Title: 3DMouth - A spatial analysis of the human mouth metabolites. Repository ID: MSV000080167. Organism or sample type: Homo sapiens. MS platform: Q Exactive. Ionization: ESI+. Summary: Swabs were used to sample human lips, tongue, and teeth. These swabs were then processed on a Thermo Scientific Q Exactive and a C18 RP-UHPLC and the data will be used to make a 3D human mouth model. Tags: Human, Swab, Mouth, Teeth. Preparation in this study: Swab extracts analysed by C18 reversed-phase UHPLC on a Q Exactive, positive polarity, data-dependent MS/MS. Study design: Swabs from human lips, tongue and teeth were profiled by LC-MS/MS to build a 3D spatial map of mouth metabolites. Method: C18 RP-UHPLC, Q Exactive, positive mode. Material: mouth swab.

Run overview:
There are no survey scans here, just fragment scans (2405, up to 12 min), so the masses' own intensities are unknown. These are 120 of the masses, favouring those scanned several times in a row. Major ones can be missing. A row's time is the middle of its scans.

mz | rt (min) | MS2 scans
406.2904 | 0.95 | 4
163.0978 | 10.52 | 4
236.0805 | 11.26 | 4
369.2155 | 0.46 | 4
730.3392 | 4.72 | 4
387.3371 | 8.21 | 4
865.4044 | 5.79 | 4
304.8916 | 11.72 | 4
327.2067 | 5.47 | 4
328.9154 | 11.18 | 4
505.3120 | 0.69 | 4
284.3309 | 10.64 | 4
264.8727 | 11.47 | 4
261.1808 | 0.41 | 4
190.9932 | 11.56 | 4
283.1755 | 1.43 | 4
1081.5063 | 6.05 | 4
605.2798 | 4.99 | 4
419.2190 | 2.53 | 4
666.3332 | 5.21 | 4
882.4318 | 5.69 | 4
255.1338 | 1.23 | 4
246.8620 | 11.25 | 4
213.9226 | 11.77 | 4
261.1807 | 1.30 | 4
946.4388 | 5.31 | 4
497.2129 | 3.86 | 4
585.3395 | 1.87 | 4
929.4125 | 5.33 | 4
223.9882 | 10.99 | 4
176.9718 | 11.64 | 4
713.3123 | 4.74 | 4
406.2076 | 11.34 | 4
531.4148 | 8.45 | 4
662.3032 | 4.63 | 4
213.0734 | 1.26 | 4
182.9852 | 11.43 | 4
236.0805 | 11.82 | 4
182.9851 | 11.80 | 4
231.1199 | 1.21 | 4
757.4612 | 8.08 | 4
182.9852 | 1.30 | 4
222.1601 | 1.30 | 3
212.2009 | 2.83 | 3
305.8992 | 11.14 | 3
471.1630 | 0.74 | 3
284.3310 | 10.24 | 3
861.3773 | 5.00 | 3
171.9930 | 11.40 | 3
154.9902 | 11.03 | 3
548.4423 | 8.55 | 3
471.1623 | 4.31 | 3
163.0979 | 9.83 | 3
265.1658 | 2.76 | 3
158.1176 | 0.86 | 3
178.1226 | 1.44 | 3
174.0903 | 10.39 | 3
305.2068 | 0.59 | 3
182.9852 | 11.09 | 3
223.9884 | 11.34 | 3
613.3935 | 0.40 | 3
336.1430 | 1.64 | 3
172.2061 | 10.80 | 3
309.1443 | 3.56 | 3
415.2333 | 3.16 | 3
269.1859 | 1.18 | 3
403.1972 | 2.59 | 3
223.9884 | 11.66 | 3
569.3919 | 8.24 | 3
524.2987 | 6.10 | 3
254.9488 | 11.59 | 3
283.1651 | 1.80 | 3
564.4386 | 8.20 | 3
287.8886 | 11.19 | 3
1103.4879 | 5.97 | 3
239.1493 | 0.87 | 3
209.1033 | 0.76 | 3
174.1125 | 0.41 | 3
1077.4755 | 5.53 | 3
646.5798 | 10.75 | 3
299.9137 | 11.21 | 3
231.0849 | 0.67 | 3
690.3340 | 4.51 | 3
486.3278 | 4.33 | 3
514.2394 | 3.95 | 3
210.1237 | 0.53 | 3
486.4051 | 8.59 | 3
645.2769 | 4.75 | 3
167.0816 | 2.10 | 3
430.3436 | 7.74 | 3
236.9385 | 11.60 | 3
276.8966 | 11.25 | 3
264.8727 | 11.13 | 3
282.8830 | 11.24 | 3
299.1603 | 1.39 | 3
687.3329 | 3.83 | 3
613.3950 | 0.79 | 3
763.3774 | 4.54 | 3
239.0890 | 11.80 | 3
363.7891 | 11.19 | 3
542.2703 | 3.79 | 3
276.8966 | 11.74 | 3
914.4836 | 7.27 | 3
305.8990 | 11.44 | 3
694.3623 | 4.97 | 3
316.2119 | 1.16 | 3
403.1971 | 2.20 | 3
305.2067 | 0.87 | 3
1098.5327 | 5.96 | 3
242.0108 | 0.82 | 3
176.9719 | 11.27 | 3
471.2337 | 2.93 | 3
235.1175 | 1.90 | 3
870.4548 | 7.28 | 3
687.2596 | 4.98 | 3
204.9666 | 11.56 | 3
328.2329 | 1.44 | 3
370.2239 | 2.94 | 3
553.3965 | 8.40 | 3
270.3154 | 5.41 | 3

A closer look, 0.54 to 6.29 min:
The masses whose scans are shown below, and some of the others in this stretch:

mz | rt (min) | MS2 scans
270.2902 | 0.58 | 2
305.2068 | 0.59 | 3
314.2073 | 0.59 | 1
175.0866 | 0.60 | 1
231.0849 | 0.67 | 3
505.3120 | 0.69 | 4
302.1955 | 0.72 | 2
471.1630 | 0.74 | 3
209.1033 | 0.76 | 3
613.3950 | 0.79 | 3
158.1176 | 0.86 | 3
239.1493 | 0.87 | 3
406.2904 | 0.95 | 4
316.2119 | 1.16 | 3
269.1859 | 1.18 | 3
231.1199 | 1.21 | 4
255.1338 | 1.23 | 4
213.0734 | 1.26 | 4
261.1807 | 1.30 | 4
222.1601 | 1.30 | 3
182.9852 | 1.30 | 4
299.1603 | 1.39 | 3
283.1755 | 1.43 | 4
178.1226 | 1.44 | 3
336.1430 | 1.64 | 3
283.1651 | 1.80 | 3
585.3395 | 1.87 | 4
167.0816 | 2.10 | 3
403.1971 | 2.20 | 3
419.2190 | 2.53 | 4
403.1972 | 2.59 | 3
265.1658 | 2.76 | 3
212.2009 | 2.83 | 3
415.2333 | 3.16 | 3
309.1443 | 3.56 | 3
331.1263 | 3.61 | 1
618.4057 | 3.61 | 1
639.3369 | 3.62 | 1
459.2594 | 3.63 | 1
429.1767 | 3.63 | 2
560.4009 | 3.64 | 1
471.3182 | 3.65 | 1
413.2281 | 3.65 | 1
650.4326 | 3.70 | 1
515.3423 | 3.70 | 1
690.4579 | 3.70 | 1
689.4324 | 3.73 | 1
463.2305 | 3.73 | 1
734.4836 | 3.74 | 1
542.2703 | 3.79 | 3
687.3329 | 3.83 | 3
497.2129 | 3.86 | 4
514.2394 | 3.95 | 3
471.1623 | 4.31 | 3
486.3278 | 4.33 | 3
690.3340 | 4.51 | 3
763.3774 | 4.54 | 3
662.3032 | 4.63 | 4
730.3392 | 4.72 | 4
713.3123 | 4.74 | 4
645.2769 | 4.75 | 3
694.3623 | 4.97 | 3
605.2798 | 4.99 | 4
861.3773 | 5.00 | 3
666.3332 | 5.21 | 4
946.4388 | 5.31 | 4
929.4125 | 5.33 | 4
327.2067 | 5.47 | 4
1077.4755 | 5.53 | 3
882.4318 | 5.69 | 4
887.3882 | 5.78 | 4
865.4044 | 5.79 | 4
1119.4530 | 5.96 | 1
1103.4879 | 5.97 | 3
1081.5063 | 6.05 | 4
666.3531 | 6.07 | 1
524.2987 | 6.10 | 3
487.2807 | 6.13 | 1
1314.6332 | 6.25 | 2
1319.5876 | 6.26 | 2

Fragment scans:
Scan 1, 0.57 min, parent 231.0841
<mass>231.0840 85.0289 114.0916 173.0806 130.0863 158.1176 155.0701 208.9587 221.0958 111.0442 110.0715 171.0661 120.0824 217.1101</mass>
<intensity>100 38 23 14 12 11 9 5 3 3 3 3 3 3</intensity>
Ion C9H12N4NaO2+, likely [M+Na]+ of C9H12N4O2; structure open. A better scan would help confirm this.
Annotated peaks:
231.0840 = C9H12N4NaO2+ (precursor)
120.0824 = C8H10N+
114.0916 = C6H12NO+
111.0442 = C6H7O2+
110.0715 = C5H8N3+
85.0289 = C4H5O2+

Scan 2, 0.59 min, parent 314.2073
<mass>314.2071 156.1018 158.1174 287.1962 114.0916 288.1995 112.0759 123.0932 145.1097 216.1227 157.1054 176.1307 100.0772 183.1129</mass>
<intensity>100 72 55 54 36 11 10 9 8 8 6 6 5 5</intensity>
Neutral losses: HCN to 287.1962. Low-mass fragments fit 123.0932 C7H11N2+. Candidate ion formulas, none certain: C15H28N3O4+, score 0.22.

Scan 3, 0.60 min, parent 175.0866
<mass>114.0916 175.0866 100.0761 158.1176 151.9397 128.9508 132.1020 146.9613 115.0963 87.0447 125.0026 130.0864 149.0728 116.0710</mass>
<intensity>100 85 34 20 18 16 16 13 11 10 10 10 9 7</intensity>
Tentative composition C10H11N2O+. The call may need more than this one scan.

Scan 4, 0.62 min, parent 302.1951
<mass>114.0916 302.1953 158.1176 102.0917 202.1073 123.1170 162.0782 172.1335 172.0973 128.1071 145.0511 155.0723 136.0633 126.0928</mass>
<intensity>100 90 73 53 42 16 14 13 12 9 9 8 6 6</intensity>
Ion C15H28NO5+, likely [M+H]+ of C15H27NO5; structure open. A better scan would help confirm this.
Annotated peaks:
302.1953 = C15H28NO5+ (precursor)
202.1073 = C9H16NO4+
172.1335 = C9H18NO2+
172.0973 = C8H14NO3+
162.0782 = C6H12NO4+
158.1176 = C8H16NO2+
145.0511 = C6H9O4+
128.1071 = C7H14NO+
126.0928 = C7H12NO+
123.1170 = C9H15+
114.0916 = C6H12NO+
102.0917 = C5H12NO+
Chance of each structure for C15H27NO5 [M+H]+:
CC1(C)CC(O)CC(C)(C)N1CCOC(=O)CCC(=O)O (0.42)
something else (0.58)

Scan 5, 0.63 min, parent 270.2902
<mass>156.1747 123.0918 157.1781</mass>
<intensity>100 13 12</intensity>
Tentative composition C16H36N3+.
Annotated peaks:
156.1747 = C10H22N+

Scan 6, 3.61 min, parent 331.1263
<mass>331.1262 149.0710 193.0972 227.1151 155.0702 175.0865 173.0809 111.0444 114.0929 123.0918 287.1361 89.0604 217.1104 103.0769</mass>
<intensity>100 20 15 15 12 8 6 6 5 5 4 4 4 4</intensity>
Ion C15H20N2NaO5+, likely [M+Na]+ of C15H20N2O5; structure open. This ion alone may not settle the call.
Annotated peaks:
331.1262 = C15H20N2NaO5+ (precursor)
287.1361 = C14H20N2NaO3+
227.1151 = C12H16N2NaO+
149.0710 = C8H9N2O+
123.0918 = C7H11N2+
114.0929 = C6H12NO+
111.0444 = C6H7O2+
103.0769 = C5H11O2+
89.0604 = C4H9O2+

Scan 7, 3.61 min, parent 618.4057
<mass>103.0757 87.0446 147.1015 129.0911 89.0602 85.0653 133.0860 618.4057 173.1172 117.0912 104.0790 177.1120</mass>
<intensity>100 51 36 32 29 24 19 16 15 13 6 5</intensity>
[M+NH4]+ of C28H56O13; best candidate, uncertain: C=CCOCCOCCOCCOCCOCCOCCOCCOCCOCCOCCOCCOCCOC.
Annotated peaks:
618.4057 = C28H60NO13+ (precursor)
177.1120 = C8H17O4+
173.1172 = C9H17O3+
147.1015 = C7H15O3+
133.0860 = C6H13O3+
129.0911 = C7H13O2+
117.0912 = C6H13O2+
103.0757 = C5H11O2+
89.0602 = C4H9O2+
87.0446 = C4H7O2+
85.0653 = C5H9O+
Chance of each structure for C28H56O13 [M+NH4]+:
C=CCOCCOCCOCCOCCOCCOCCOCCOCCOCCOCCOCCOCCOC (0.58)
COCCOCCOCCOCCOCCOCCOCCOCCOCCOCCOCCOC1CCCCO1 (0.05)
C=COCCCOCCOCCOCCOCCOCCOCCOCCOCCOCCOCCOCCOC (0.03)
something else (0.34)

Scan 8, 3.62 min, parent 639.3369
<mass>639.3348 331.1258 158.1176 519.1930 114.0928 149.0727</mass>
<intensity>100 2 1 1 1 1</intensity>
Comes out with scan 7, and together they fit one molecule, C28H56O13, as [M+NH4]+ there and [M+K]+ here. That would make the ion C28H56KO13+.

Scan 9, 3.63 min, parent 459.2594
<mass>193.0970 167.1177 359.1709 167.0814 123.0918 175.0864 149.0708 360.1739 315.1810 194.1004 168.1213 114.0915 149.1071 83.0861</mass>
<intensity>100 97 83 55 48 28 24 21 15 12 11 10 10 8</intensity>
Low-mass fragments fit 83.0861 C6H11+. Candidate ion formulas, none certain: C24H35N4O5+, score 0.11.

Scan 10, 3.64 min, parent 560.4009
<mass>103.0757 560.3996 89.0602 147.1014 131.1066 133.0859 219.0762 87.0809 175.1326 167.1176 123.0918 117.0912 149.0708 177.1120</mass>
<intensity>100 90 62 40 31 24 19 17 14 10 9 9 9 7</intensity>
Tentative composition C26H58NO11+.
Annotated peaks:
560.3996 = C26H58NO11+ (precursor)
177.1120 = C8H17O4+
175.1326 = C9H19O3+
147.1014 = C7H15O3+
133.0859 = C6H13O3+
131.1066 = C7H15O2+
117.0912 = C6H13O2+
103.0757 = C5H11O2+
89.0602 = C4H9O2+
87.0809 = C5H11O+

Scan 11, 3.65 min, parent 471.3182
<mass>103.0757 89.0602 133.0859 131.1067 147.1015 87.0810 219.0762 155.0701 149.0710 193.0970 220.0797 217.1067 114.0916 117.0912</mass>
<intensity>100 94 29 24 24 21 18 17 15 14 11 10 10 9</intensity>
Tentative composition C22H47O10+. This ion alone may not settle the call.
Annotated peaks:
217.1067 = C10H17O5+
147.1015 = C7H15O3+
133.0859 = C6H13O3+
131.1067 = C7H15O2+
117.0912 = C6H13O2+
103.0757 = C5H11O2+
89.0602 = C4H9O2+
87.0810 = C5H11O+

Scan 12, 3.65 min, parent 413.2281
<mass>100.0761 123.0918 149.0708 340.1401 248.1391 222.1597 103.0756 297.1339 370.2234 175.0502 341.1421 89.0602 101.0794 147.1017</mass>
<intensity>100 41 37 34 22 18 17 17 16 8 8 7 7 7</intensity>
Tentative composition C21H29N6O3+.
Annotated peaks:
370.2234 = C20H28N5O2+
340.1401 = C17H18N5O3+
297.1339 = C16H17N4O2+
248.1391 = C13H18N3O2+
222.1597 = C12H20N3O+
175.0502 = C9H7N2O2+
149.0708 = C8H9N2O+
147.1017 = C7H15O3+
123.0918 = C7H11N2+
103.0756 = C5H11O2+
100.0761 = C5H10NO+

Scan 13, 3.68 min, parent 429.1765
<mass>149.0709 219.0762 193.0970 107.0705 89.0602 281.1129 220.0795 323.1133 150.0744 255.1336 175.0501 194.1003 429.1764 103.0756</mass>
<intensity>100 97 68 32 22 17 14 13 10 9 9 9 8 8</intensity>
Tentative composition C21H25N4O6+.
Annotated peaks:
429.1764 = C21H25N4O6+ (precursor)
323.1133 = C17H15N4O3+
281.1129 = C13H17N2O5+
219.0762 = C11H11N2O3+
193.0970 = C10H13N2O2+
175.0501 = C9H7N2O2+
149.0709 = C8H9N2O+
107.0705 = C4H11O3+
103.0756 = C5H11O2+
Chance of each structure for C21H24N4O6 [M+H]+:
Cc1ccc(NC(=O)Nc2ccc(C)c(NC(=O)OCCOCCO)c2)cc1N=C=O (in silico) (0.14)
something else (0.86)

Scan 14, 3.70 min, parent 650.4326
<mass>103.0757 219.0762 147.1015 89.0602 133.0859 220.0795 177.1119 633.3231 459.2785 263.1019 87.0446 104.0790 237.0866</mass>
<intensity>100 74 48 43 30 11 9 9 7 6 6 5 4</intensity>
Tentative composition C29H64NO14+.
Annotated peaks:
459.2785 = C20H43O11+
177.1119 = C8H17O4+
147.1015 = C7H15O3+
133.0859 = C6H13O3+
103.0757 = C5H11O2+
89.0602 = C4H9O2+
87.0446 = C4H7O2+

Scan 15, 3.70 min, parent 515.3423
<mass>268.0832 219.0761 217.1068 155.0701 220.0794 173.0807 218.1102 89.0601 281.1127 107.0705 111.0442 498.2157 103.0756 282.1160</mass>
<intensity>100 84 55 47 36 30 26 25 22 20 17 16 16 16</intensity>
Tentative composition C24H51O11+. Some main peaks are unassigned, so the spectrum may be mixed.

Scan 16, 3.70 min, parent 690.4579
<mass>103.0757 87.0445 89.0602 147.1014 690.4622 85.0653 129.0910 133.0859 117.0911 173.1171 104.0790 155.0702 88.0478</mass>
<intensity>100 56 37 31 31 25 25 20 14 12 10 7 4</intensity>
Tentative composition C32H68NO14+.
Annotated peaks:
690.4622 = C32H68NO14+ (precursor)
173.1171 = C9H17O3+
147.1014 = C7H15O3+
133.0859 = C6H13O3+
129.0910 = C7H13O2+
117.0911 = C6H13O2+
103.0757 = C5H11O2+
89.0602 = C4H9O2+
87.0445 = C4H7O2+
85.0653 = C5H9O+

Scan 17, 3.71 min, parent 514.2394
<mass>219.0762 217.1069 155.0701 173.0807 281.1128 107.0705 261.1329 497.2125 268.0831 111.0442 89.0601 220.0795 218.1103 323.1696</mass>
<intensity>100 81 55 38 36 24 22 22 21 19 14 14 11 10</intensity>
Tentative composition C23H36N3O10+.
Annotated peaks:
497.2125 = C23H33N2O10+
323.1696 = C14H27O8+
281.1128 = C13H17N2O5+
268.0831 = C12H14NO6+
261.1329 = C12H21O6+
219.0762 = C11H11N2O3+
217.1069 = C10H17O5+
111.0442 = C6H7O2+
107.0705 = C4H11O3+
89.0601 = C4H9O2+

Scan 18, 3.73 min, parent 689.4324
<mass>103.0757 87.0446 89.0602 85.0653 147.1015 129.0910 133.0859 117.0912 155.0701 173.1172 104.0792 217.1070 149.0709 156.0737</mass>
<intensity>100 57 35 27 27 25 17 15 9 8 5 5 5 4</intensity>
Tentative composition C32H65O15+.
Annotated peaks:
217.1070 = C10H17O5+
173.1172 = C9H17O3+
147.1015 = C7H15O3+
133.0859 = C6H13O3+
129.0910 = C7H13O2+
117.0912 = C6H13O2+
103.0757 = C5H11O2+
89.0602 = C4H9O2+
87.0446 = C4H7O2+
85.0653 = C5H9O+

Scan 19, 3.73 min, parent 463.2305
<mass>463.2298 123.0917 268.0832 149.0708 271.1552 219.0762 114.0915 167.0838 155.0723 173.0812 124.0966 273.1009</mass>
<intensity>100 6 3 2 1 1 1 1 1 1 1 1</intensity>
Not annotated.

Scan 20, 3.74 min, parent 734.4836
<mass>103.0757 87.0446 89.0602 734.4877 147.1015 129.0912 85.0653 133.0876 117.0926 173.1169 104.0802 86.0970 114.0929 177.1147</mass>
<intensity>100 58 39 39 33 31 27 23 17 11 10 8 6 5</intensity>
Low-mass fragments fit 89.0602 C4H9O2+, 87.0446 C4H7O2+, 86.0970 C5H12N+. Commonly read as 89.0602 (polyethylene glycol unit), though other structures fit. Candidate ion formulas, none certain: C41H68NO10+, score 0.37.

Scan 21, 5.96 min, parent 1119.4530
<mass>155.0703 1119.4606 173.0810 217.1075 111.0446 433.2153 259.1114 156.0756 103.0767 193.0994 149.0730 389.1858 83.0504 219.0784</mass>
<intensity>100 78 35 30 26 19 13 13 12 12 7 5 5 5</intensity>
Tentative composition C50H80KO25+. This ion alone may not settle the call.
Annotated peaks:
1119.4606 = C50H80KO25+ (precursor)
217.1075 = C10H17O5+
149.0730 = C8H14K+
111.0446 = C6H7O2+
103.0767 = C5H11O2+
83.0504 = C5H7O+

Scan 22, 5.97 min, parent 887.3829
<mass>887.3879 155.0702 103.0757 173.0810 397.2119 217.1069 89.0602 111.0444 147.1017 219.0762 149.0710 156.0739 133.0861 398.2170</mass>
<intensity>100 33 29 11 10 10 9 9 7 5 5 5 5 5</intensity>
Ion C40H64NaO20+, likely [M+Na]+ of C40H64O20; structure open. This ion alone may not settle the call.
Annotated peaks:
887.3879 = C40H64NaO20+ (precursor)
219.0762 = C14H12NaO+
147.1017 = C7H15O3+
133.0861 = C6H13O3+
111.0444 = C6H7O2+
103.0757 = C5H11O2+
89.0602 = C4H9O2+

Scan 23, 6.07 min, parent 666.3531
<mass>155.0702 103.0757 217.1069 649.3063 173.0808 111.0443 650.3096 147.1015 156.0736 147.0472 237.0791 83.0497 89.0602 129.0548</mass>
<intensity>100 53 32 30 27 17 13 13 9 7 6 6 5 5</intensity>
Tentative composition C27H56NO17+.
Annotated peaks:
217.1069 = C10H17O5+
147.1015 = C7H15O3+
129.0548 = C6H9O3+
111.0443 = C6H7O2+
103.0757 = C5H11O2+
89.0602 = C4H9O2+
83.0497 = C5H7O+

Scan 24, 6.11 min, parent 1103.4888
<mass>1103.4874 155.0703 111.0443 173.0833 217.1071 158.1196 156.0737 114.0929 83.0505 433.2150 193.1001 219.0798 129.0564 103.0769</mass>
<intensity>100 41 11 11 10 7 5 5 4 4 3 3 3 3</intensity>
Tentative composition C52H79O25+. A better scan would help confirm this.
Annotated peaks:
1103.4874 = C52H79O25+ (precursor)
433.2150 = C31H29O2+
219.0798 = C16H11O+
217.1071 = C10H17O5+
193.1001 = C15H13+
129.0564 = C6H9O3+
111.0443 = C6H7O2+
103.0769 = C5H11O2+
83.0505 = C5H7O+
Chance of each structure for C52H78O25 [M+H]+:
COCC1OC(OC2C(COCc3ccccc3)OC(C)C(OC)C2OC)C(OC)C(OC)C1OC1OC(CO)C(OC2OC(CO)C(OC3OC4COC(c5ccccc5)OC4C(O)C3O)C(O)C2O)C(OC)C1OC (0.11)
something else (0.89)

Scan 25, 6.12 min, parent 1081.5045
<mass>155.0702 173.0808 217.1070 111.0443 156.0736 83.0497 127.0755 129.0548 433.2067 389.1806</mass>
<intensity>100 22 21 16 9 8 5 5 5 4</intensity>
Tentative composition C50H81O25+.
Annotated peaks:
389.1806 = C18H29O9+
217.1070 = C10H17O5+
129.0548 = C6H9O3+
127.0755 = C7H11O2+
111.0443 = C6H7O2+
83.0497 = C5H7O+

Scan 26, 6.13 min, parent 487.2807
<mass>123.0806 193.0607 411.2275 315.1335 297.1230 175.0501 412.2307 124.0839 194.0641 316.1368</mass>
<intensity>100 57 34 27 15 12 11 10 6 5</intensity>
Tentative composition C25H44O7P+. This ion alone may not settle the call.
Annotated peaks:
411.2275 = C22H36O5P+
315.1335 = C15H24O5P+
297.1230 = C15H22O4P+
193.0607 = C7H14O4P+
123.0806 = C8H11O+

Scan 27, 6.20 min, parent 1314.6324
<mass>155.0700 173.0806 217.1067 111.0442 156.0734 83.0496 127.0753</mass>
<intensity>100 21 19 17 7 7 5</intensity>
Ion C60H100NO30+, likely [2M+NH4]+ of C30H48O15; structure open. This ion alone may not settle the call.
Annotated peaks:
217.1067 = C10H17O5+
127.0753 = C7H11O2+
111.0442 = C6H7O2+
83.0496 = C5H7O+

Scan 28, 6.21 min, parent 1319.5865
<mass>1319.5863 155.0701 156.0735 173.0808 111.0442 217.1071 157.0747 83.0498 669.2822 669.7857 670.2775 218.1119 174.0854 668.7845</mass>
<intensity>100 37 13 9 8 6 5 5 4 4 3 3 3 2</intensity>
Appears at about the same time as scan 27, and the two masses fit one molecule, C30H48O15, as [2M+NH4]+ there and [2M+Na]+ here. That would make the ion C60H96NaO30+.
Annotated peaks:
1319.5863 = C60H96NaO30+ (precursor)
111.0442 = C6H7O2+
83.0498 = C5H7O+

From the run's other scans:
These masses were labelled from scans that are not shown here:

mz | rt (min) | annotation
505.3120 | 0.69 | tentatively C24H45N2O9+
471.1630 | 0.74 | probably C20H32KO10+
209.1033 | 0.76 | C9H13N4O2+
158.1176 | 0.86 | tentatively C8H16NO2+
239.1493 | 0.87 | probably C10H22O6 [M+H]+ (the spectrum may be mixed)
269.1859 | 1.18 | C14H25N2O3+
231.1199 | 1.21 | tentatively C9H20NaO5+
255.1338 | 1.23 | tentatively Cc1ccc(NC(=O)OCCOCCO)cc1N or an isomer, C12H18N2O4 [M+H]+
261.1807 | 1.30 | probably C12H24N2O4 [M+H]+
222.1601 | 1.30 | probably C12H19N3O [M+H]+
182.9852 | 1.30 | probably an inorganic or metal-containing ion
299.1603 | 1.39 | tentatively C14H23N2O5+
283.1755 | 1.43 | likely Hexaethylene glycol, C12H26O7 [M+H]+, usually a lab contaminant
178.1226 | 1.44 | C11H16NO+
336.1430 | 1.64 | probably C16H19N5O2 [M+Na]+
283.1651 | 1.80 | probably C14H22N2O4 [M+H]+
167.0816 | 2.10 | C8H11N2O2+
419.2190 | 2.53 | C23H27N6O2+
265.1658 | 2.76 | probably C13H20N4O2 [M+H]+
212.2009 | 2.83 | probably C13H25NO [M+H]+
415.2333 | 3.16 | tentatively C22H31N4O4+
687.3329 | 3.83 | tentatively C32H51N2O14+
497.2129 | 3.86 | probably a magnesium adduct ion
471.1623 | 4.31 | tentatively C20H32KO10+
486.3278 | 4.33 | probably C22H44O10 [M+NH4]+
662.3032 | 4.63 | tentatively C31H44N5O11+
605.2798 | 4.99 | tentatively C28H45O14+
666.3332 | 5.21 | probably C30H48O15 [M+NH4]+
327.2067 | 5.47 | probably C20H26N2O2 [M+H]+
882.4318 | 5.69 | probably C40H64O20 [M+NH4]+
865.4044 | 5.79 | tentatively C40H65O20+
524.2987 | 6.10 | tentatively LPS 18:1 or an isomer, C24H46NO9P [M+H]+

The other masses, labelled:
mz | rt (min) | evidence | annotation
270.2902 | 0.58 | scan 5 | tentatively C16H36N3+
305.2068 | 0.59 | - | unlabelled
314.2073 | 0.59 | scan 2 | unlabelled
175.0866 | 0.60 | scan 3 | tentatively C10H11N2O+
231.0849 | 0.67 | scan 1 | probably C9H12N4O2 [M+Na]+
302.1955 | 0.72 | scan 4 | probably C15H27NO5 [M+H]+
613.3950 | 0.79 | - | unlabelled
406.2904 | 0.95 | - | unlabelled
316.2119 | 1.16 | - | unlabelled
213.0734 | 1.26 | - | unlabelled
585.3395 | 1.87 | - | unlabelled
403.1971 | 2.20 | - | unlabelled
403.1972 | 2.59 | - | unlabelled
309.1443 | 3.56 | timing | probably [M+H]+ of the molecule that gives 331.1263 (C15H20N2O5)
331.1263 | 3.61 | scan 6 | probably C15H20N2O5 [M+Na]+
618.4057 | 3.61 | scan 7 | tentatively C=CCOCCOCCOCCOCCOCCOCCOCCOCCOCCOCCOCCOCCOC, C28H56O13 [M+NH4]+, usually a lab contaminant
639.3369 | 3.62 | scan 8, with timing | probably [M+K]+ of the molecule that gives 618.4057 (tentatively C=CCOCCOCCOCCOCCOCCOCCOCCOCCOCCOCCOCCOCCOC), usually a lab contaminant
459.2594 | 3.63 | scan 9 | unlabelled
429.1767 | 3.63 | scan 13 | tentatively C21H25N4O6+
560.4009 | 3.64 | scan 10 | tentatively C26H58NO11+
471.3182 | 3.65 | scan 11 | tentatively C22H47O10+
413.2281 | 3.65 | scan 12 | tentatively C21H29N6O3+
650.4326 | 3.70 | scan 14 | tentatively C29H64NO14+
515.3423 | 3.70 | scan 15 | tentatively C24H51O11+ (the spectrum may be mixed)
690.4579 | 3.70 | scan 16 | tentatively C32H68NO14+, in a PEG-type series, so probably a contaminant
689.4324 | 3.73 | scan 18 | tentatively C32H65O15+, in a PEG-type series, so probably a contaminant
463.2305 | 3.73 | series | likely an ethoxylated polymer, one of a series 44.026 Da apart in neutral mass
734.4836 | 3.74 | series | likely an ethoxylated polymer, one of a series 44.026 Da apart in neutral mass
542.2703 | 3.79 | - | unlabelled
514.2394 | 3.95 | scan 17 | tentatively C23H36N3O10+
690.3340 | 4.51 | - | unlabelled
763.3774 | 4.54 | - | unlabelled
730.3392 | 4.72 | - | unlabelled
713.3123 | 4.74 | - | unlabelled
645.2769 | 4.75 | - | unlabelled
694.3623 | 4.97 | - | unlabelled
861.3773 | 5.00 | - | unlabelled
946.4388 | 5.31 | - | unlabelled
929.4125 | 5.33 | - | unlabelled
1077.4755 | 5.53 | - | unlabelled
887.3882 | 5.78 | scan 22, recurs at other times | probably C40H64O20 [M+Na]+ (perhaps background, or a peak's tail)
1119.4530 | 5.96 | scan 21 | tentatively C50H80KO25+
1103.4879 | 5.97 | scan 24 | tentatively C52H79O25+
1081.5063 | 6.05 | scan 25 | tentatively C50H81O25+
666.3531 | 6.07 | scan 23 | tentatively C27H56NO17+
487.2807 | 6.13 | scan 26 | tentatively C25H44O7P+
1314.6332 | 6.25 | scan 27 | probably C30H48O15 [2M+NH4]+
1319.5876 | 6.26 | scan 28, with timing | probably [2M+Na]+ of the molecule that gives 1314.6332 (C30H48O15)

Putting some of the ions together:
- At 3.61 min, 2 masses probably come from one molecule, C15H20N2O5: 331.1263 [M+Na]+ and 309.1443 [M+H]+.
- At 3.61 min, 2 masses probably come from one molecule, tentatively C=CCOCCOCCOCCOCCOCCOCCOCCOCCOCCOCCOCCOCCOC (C28H56O13), usually a lab contaminant: 618.4057 [M+NH4]+ and 639.3369 [M+K]+.
- At 6.25 min, 2 masses probably come from one molecule, C30H48O15: 1314.6332 [2M+NH4]+ and 1319.5876 [2M+Na]+.